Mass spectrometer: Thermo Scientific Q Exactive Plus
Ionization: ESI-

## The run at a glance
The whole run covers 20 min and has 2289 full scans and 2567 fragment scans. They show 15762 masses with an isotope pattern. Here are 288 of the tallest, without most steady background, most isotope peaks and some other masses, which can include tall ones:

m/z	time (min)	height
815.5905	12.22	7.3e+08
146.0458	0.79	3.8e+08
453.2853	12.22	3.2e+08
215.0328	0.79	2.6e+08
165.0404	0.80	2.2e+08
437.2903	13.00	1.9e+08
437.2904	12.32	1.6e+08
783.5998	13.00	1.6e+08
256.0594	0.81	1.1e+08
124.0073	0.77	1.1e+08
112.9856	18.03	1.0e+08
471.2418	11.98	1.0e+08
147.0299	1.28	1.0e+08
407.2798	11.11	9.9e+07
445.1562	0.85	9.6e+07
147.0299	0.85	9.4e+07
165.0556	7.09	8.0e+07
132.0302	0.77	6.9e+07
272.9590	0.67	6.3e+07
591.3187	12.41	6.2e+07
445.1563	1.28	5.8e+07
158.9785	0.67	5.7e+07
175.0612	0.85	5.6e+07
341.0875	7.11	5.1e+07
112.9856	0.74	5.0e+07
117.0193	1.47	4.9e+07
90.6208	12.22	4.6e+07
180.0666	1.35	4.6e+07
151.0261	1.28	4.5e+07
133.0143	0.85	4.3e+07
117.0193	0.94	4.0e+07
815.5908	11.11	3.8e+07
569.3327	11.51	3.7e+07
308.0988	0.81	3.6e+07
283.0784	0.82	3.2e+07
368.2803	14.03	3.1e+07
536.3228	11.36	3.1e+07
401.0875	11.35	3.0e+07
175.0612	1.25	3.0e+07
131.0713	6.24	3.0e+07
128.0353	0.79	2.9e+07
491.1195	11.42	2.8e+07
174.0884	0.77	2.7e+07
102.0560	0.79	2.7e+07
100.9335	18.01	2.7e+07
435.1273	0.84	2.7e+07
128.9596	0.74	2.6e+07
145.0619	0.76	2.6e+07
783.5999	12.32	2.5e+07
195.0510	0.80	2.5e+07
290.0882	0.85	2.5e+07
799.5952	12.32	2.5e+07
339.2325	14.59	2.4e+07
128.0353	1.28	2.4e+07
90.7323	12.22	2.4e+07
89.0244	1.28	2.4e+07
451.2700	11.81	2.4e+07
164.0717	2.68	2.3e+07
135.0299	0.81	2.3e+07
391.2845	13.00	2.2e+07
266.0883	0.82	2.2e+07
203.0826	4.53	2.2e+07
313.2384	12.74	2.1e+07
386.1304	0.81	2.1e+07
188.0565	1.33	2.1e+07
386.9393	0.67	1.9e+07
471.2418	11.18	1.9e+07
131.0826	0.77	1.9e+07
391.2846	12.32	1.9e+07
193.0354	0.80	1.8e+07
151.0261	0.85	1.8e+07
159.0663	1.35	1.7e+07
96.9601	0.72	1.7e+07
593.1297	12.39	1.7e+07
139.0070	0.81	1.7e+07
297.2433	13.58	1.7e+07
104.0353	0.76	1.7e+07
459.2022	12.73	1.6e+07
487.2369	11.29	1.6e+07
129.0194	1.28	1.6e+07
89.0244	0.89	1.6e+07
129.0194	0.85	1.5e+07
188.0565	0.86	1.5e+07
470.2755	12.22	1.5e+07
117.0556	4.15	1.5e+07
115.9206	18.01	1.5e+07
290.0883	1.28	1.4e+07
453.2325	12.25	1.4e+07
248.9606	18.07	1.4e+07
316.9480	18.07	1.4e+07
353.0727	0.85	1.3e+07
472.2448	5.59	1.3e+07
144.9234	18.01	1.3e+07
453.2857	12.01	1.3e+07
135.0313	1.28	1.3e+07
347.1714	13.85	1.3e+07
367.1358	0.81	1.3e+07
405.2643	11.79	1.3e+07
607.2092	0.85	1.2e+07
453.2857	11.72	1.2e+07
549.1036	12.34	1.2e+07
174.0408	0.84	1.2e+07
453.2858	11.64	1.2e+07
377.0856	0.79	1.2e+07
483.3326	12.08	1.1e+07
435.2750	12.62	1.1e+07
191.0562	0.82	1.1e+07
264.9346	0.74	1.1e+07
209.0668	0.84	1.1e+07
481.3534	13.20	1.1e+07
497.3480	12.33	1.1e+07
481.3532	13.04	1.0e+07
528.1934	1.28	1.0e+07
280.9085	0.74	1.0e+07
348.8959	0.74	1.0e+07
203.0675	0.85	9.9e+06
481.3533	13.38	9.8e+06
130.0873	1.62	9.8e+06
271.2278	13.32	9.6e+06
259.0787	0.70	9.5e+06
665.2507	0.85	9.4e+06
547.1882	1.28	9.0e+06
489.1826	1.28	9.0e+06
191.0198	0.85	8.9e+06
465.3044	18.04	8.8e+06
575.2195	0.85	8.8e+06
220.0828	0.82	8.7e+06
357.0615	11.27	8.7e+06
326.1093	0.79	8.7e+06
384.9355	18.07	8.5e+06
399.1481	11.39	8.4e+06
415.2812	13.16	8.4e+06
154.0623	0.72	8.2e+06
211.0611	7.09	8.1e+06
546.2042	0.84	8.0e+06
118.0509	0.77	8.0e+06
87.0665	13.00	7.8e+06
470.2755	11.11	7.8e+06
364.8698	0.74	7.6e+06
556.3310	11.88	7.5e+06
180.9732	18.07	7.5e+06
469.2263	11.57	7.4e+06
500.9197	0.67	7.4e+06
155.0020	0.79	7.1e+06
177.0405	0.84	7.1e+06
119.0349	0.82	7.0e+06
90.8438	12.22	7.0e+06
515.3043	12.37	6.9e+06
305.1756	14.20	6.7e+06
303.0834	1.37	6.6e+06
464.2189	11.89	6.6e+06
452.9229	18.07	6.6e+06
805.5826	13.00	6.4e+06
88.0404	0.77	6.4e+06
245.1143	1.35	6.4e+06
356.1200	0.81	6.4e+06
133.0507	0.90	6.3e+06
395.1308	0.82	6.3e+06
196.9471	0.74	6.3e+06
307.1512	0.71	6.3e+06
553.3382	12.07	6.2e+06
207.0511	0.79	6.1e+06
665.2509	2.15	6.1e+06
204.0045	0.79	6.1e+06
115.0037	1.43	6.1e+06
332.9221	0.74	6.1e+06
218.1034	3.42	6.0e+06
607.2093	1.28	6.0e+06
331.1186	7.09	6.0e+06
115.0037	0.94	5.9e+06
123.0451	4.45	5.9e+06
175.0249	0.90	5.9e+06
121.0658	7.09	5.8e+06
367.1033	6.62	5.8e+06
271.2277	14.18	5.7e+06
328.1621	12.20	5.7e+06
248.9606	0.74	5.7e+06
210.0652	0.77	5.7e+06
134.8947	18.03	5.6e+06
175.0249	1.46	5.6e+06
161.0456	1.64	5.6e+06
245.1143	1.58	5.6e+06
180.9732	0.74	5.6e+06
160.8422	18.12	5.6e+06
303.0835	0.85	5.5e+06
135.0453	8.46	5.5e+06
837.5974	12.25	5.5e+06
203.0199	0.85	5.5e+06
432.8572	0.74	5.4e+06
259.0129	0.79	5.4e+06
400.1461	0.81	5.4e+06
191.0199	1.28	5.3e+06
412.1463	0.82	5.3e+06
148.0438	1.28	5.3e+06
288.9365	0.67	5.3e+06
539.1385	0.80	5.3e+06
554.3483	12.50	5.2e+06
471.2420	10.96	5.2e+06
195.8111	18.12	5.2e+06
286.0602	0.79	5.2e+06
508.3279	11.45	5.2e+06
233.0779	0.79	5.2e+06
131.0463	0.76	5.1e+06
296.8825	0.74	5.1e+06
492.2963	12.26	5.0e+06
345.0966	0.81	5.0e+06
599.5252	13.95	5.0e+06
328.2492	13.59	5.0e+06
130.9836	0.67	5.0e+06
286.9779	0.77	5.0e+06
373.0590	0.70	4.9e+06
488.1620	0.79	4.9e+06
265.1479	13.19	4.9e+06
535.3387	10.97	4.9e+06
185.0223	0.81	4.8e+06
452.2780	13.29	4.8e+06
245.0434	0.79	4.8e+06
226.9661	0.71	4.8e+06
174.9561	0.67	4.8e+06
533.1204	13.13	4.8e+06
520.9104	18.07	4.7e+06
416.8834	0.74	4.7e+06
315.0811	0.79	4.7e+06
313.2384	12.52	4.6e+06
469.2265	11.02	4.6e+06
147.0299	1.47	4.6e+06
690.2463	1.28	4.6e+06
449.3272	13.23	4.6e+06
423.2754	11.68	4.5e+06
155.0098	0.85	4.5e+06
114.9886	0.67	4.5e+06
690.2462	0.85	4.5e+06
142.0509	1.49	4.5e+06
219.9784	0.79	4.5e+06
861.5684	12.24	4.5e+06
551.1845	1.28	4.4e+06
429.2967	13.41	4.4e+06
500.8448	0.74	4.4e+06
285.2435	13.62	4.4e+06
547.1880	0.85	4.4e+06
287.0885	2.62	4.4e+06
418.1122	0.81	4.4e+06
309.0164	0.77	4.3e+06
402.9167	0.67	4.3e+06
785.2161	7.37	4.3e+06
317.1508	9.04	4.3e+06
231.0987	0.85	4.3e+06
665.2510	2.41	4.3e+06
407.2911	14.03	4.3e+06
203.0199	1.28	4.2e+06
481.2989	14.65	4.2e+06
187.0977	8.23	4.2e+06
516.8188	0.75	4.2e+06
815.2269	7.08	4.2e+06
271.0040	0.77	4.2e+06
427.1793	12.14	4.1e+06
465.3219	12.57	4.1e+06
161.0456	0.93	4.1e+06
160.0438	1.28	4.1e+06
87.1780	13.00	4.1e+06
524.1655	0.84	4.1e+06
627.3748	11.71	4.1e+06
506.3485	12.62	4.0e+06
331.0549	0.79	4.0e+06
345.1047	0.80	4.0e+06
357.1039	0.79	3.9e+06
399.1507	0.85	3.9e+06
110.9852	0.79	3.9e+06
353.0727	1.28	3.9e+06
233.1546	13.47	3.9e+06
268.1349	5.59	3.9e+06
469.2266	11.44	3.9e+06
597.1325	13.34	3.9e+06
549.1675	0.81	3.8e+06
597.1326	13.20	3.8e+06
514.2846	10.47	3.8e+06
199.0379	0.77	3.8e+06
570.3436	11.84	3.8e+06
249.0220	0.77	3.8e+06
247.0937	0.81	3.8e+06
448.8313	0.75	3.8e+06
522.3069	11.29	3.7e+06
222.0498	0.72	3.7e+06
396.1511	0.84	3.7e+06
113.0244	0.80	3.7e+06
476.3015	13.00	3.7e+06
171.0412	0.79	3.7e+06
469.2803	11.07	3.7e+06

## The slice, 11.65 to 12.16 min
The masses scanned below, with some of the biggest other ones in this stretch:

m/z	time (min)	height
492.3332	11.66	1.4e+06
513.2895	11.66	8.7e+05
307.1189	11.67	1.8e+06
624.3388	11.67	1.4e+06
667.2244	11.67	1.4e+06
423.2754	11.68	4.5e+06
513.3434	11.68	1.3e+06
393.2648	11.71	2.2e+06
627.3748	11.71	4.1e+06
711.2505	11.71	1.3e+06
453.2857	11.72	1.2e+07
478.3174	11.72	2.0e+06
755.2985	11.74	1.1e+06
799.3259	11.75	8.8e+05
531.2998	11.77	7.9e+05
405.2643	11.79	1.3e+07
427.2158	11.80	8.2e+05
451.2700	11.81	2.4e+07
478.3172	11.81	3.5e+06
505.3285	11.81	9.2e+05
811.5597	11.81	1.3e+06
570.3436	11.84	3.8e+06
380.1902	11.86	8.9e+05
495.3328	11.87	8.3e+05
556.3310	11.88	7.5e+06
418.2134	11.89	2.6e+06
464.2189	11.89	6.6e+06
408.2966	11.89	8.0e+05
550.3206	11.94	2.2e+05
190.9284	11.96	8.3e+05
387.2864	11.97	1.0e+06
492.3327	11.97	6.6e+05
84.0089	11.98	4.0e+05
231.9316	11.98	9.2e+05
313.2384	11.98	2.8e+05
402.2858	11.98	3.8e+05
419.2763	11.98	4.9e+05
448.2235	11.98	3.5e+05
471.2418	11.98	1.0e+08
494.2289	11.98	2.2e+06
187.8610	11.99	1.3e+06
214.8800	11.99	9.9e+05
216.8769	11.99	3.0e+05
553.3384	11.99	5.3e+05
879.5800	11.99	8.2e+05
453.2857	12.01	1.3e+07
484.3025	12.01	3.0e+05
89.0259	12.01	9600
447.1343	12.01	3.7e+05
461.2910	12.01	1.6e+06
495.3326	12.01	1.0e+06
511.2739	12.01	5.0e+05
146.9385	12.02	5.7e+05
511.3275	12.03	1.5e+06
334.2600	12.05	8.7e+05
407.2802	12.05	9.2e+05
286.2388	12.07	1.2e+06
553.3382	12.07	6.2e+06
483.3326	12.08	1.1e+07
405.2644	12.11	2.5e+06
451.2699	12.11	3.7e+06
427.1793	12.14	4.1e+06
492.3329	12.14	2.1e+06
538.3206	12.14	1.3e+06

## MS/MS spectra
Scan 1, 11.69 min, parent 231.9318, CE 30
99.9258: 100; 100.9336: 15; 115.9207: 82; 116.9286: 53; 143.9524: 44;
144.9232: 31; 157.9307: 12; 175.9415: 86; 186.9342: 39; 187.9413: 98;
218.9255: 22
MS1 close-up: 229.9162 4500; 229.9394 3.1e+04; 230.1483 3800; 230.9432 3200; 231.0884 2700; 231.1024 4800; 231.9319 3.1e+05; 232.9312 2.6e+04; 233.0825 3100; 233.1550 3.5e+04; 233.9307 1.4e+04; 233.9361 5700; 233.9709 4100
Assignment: Reads as inorganic or metal-containing ion.

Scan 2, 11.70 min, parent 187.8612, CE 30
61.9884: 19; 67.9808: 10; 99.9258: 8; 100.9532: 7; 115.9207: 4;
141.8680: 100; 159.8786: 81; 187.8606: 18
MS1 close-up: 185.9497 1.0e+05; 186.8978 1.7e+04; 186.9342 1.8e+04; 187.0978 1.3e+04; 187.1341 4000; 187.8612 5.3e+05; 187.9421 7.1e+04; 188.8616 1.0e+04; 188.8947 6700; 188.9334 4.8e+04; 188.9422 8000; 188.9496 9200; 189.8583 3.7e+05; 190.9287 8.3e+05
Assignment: Reads as inorganic or metal-containing ion.

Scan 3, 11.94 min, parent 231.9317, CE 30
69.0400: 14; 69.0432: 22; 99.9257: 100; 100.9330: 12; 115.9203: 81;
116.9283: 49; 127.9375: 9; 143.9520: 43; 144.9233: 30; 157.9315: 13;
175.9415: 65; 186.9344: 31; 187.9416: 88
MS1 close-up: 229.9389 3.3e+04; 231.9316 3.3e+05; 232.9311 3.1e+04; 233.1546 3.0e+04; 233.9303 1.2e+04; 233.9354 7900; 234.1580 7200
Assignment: Reads as inorganic or metal-containing ion.

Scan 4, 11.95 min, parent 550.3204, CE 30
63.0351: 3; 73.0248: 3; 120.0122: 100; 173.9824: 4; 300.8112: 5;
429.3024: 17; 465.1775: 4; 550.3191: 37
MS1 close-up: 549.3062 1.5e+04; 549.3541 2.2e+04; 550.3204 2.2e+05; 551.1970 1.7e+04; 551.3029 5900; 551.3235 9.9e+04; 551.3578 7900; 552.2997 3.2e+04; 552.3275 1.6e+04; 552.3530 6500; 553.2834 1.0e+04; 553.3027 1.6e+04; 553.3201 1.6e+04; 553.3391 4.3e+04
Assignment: C30H48NO6S-; most likely C30H49NO6S as [M-H]-. No structure assigned. A better scan would help confirm this.
Fragment ions: 120.0122 C3H6NO2S-; 550.3191 C30H48NO6S- precursor

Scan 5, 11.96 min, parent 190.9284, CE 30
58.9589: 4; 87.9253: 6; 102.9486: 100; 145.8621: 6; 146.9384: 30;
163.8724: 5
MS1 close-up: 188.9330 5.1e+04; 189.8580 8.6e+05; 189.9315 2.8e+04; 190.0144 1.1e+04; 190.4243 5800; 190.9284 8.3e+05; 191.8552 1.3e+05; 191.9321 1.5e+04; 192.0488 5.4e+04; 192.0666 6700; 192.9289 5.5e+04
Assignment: Reads as inorganic or metal-containing ion.

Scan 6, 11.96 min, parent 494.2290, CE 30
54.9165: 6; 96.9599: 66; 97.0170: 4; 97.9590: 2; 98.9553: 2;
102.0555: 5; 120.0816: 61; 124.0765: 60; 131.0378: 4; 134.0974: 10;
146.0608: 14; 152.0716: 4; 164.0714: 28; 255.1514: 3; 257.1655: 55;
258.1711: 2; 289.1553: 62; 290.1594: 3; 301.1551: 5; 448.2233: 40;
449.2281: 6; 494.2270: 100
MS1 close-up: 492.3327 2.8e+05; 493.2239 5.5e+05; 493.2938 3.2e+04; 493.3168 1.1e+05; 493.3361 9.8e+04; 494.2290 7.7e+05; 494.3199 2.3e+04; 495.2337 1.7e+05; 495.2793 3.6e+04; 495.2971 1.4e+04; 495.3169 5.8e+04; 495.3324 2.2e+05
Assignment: Ion formula probably C27H32N3O6-.
Fragment ions: 102.0555 C4H8NO2-; 120.0816 C8H10N-; 124.0765 C7H10NO-; 134.0974 C9H12N-; 146.0608 C9H8NO-; 152.0716 C8H10NO2-; 164.0714 C9H10NO2-; 257.1655 C16H21N2O-; 289.1553 C16H21N2O3-; 301.1551 C17H21N2O3-; 448.2233 C26H30N3O4- (CH2O2 lost); 494.2270 C27H32N3O6- precursor

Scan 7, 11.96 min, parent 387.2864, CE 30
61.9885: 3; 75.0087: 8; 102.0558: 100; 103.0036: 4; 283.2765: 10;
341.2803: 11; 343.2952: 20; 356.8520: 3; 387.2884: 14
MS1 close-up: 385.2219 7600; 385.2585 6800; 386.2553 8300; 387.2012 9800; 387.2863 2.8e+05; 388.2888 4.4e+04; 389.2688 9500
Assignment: Ion formula probably C20H39N2O5-.
Fragment ions: 75.0087 C2H3O3-; 102.0558 C4H8NO2-; 103.0036 C3H3O4-; 341.2803 C19H37N2O3- (CH2O2 lost); 343.2952 C19H39N2O3- (CO2 lost); 387.2884 C20H39N2O5- precursor

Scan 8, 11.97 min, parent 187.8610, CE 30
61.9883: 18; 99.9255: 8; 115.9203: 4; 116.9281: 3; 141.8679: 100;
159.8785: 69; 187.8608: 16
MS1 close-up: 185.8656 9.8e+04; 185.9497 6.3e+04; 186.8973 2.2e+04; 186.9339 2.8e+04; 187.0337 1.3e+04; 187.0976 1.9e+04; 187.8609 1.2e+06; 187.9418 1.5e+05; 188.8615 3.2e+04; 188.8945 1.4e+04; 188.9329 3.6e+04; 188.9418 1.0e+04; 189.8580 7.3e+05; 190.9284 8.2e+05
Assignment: Reads as inorganic or metal-containing ion.

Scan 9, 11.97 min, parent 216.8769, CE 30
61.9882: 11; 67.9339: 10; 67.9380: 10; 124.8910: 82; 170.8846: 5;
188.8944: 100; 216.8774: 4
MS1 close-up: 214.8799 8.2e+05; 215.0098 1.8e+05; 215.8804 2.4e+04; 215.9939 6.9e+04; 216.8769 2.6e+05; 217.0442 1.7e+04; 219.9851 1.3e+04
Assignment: Reads as inorganic or metal-containing ion.

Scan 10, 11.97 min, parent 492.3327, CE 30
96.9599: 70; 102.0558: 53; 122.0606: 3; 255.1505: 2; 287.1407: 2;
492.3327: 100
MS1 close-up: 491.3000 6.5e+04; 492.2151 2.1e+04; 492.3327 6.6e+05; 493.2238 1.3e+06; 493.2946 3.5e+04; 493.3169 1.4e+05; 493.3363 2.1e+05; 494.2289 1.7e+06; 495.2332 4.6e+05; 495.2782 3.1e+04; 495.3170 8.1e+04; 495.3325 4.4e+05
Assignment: Ion formula probably C28H46NO6-.

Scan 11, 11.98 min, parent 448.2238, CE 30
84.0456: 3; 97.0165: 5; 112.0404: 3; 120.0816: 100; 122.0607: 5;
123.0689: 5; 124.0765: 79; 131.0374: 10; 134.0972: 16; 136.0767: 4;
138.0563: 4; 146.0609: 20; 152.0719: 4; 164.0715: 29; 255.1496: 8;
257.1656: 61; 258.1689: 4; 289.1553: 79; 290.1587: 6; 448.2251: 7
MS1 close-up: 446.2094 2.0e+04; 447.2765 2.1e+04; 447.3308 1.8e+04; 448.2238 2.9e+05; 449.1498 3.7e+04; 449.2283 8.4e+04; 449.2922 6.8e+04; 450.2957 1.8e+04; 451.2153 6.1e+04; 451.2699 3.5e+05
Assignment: Elutes with scan 6, which has this ion among its fragments, so it may be a piece broken off in the ion source. Going by this scan only: Ion formula probably C26H30N3O4-. This ion alone may not settle the call.
Fragment ions: 120.0816 C8H10N-; 122.0607 C7H8NO-; 124.0765 C7H10NO-; 131.0374 C8H5NO-•; 134.0972 C9H12N-; 146.0609 C9H8NO-; 152.0719 C8H10NO2-; 164.0715 C9H10NO2-; 255.1496 C16H19N2O-; 257.1656 C16H21N2O-; 289.1553 C16H21N2O3-; 448.2251 C26H30N3O4- precursor

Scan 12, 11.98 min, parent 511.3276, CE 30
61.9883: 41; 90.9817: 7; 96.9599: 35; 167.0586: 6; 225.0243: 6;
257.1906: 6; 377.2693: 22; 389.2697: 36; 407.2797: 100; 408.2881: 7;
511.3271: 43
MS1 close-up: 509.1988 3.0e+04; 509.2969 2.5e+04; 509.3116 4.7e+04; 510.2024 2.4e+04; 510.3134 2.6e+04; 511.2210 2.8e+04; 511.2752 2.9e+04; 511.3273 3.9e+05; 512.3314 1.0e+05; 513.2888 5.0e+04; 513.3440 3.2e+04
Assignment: Ion formula probably C28H47O8-. A better scan would help confirm this.
Fragment ions: 257.1906 C18H25O-; 377.2693 C23H37O4-; 389.2697 C24H37O4-; 407.2797 C24H39O5-; 511.3271 C28H47O8- precursor

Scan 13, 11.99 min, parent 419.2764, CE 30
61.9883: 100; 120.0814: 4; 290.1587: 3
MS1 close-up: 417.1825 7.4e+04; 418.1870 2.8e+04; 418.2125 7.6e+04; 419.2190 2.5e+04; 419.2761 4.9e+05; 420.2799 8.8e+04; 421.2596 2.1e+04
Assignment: Ion formula probably C20H39N2O7-.
Fragment ions: 120.0814 C8H10N-

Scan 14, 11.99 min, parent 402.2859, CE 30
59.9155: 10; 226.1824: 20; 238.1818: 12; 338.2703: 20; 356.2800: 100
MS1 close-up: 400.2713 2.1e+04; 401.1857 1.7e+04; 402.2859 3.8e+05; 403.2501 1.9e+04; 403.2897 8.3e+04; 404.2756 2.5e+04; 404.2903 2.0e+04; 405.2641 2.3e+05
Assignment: The ion is C21H40NO6-.
Fragment ions: 238.1818 C14H24NO2-; 338.2703 C20H36NO3- (CH2O2 + H2O lost); 356.2800 C20H38NO4- (CH2O2 lost)

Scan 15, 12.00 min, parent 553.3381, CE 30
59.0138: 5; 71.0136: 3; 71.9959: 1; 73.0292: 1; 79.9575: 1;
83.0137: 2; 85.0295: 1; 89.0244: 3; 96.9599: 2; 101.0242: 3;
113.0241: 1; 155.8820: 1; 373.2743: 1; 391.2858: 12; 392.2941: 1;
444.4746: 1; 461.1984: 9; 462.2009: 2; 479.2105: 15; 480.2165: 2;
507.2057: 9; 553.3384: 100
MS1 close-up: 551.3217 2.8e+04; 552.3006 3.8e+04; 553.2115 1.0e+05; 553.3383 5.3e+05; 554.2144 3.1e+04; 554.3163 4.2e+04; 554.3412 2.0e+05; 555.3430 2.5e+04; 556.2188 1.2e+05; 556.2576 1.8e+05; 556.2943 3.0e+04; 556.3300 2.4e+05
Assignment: The ion is C30H49O9-. A better scan would help confirm this.

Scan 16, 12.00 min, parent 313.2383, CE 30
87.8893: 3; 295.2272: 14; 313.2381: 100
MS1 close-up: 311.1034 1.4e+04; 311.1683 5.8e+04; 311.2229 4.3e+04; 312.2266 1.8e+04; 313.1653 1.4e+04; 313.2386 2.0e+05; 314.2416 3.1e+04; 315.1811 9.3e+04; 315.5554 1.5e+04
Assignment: The ion is C18H33O4-. A better scan would help confirm this.
Fragment ions: 295.2272 C18H31O3- (H2O lost); 313.2381 C18H33O4- precursor

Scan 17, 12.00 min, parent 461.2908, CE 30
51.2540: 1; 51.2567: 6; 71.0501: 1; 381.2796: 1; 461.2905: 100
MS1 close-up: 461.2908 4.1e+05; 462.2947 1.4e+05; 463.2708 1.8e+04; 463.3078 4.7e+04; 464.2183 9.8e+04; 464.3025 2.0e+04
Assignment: Ion formula probably C27H41O6-.

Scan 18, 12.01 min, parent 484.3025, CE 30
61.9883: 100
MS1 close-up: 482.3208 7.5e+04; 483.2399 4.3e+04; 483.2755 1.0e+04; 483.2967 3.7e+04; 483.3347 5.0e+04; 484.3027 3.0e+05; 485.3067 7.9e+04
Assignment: Ion formula probably C27H43NNaO5-. This ion alone may not settle the call.

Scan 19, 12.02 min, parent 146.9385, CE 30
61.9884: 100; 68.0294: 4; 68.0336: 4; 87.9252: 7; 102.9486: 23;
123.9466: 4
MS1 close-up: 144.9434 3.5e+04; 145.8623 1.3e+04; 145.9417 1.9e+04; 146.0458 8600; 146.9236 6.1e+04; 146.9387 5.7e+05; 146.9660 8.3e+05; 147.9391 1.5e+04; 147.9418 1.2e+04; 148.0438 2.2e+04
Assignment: Reads as inorganic or metal-containing ion. A better scan would help confirm this. The spectrum may be mixed.

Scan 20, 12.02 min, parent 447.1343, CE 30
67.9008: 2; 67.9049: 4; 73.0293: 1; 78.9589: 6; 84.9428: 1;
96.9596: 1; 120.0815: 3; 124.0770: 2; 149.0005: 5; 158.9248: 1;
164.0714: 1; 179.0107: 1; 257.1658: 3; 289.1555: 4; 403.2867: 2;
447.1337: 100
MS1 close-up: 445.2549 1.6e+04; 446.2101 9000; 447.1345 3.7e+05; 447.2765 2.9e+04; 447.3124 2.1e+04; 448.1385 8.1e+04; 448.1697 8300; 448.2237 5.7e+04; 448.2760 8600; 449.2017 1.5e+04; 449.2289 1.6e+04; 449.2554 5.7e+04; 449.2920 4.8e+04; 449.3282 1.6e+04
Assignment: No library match. Formula: undetermined.

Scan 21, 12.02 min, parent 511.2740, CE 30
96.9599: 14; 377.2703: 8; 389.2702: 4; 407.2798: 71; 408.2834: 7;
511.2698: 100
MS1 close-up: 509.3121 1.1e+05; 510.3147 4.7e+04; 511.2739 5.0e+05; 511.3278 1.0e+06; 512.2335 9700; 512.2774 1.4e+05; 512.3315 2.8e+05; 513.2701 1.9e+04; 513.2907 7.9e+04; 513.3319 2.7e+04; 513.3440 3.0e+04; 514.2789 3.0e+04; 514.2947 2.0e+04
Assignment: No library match. Formula candidates: C27H43O7S-, score 0.59. The first would be C27H44O7S as [M-H]-. If C27H43O7S-: peaks explained: 407.2798 C24H39O5-, 389.2702 C24H37O4-, 377.2703 C23H37O4-, 96.9599 HO4S-. The spectrum may be mixed.

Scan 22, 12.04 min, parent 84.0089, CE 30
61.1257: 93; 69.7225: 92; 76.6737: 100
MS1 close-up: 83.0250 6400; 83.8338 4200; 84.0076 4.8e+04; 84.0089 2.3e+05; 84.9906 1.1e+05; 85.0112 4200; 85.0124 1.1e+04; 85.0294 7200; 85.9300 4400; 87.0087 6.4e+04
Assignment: Ion formula probably C3H2NO2-. A better scan would help confirm this. Some main peaks are unassigned, so the spectrum may be mixed.

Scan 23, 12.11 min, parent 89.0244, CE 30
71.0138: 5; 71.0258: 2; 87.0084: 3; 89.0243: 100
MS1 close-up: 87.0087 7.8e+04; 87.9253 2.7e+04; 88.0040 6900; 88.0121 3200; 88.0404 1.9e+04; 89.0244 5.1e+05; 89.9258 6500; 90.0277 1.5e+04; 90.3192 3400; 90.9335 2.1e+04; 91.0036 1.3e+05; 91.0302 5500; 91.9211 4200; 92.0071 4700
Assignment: C3H5O3-; most likely C3H6O3 as [M-H]-. No structure assigned.
Fragment ions: 71.0138 C3H3O2- (H2O lost); 89.0243 C3H5O3- precursor
Structure candidates for C3H6O3 [M-H]-, most likely first: 1,1-dihydroxypropan-2-one, CC(=O)C(O)O (22%); prop-2-ene-1,1,2-triol, C=C(O)C(O)O (10%); 1-hydroperoxyprop-2-en-1-ol, C=CC(O)OO (9%); Lactic acid, CC(O)C(=O)O (8%); Dihydroxyacetone, O=C(CO)CO (7%); not listed (44%)

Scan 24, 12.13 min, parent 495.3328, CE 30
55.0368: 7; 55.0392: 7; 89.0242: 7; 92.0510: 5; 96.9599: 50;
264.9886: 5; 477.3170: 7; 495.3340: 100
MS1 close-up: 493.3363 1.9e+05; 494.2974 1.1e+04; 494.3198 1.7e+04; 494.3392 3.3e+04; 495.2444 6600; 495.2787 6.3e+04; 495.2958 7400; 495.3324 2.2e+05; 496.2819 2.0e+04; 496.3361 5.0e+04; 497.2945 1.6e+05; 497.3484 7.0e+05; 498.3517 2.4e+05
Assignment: Ion formula probably C28H47O7-. A better scan would help confirm this.

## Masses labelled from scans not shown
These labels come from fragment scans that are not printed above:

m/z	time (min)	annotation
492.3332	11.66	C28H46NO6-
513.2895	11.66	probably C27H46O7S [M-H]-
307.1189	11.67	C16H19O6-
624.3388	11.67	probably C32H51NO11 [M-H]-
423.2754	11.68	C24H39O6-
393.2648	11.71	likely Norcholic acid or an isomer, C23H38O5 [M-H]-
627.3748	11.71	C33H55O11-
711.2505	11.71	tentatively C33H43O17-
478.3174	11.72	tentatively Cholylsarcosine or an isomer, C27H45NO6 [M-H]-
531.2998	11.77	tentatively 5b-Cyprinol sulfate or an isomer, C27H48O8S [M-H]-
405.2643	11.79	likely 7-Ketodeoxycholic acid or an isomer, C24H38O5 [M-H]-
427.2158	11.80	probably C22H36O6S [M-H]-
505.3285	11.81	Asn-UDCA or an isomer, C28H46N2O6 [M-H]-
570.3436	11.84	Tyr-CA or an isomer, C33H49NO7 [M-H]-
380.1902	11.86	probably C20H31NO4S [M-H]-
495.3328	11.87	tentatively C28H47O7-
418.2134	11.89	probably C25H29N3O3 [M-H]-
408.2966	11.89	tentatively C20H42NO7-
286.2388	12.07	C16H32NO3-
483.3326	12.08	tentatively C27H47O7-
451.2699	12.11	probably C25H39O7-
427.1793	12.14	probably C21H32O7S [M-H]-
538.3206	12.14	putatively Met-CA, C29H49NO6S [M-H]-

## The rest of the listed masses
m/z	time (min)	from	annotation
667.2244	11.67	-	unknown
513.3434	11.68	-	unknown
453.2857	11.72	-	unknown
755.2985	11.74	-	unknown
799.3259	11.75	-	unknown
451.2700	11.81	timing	probably [M+HCOO]- of the molecule that gives 405.2643 (likely 7-Ketodeoxycholic acid or an isomer)
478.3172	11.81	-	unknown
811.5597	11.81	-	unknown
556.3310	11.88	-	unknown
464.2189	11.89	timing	probably [M+HCOO]- of the molecule that gives 418.2134 (C25H29N3O3)
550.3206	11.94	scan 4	probably C30H49NO6S [M-H]-
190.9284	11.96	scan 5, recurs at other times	probably an inorganic or metal-containing ion (perhaps background, or a peak's tail)
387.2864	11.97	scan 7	tentatively C20H39N2O5-
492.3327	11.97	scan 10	tentatively C28H46NO6-
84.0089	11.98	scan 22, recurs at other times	tentatively C3H2NO2- (the spectrum may be mixed) (perhaps background, or a peak's tail)
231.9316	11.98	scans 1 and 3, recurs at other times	probably an inorganic or metal-containing ion (perhaps background, or a peak's tail)
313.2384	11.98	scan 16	probably C18H33O4-
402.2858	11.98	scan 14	C21H40NO6-
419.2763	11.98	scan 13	tentatively C20H39N2O7-
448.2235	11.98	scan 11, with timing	C26H30N3O4-, probably an in-source fragment of the molecule that gives 494.2289 (tentatively C27H32N3O6-)
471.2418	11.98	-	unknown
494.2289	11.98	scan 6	tentatively C27H32N3O6-
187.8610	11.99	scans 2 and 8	probably an inorganic or metal-containing ion
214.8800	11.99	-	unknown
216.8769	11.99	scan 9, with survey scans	probably an isotope peak of 214.8800
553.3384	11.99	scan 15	probably C30H49O9-
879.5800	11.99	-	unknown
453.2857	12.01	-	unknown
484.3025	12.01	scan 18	tentatively C27H43NNaO5-
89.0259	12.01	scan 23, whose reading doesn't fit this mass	unknown
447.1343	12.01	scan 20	unknown
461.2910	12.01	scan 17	tentatively C27H41O6-
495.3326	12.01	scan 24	tentatively C28H47O7-
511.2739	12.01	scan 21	unknown
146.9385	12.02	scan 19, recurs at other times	probably an inorganic or metal-containing ion (perhaps background, or a peak's tail)
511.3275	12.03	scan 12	tentatively C28H47O8-
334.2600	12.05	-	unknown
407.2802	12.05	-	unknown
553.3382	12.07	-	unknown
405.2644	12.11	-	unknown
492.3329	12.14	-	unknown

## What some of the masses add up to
- At 11.79 min, 2 masses probably come from one molecule, likely 7-Ketodeoxycholic acid or an isomer (C24H38O5): 405.2643 [M-H]- and 451.2700 [M+HCOO]-.
- At 11.89 min, 2 masses probably come from one molecule, C25H29N3O3: 418.2134 [M-H]- and 464.2189 [M+HCOO]-.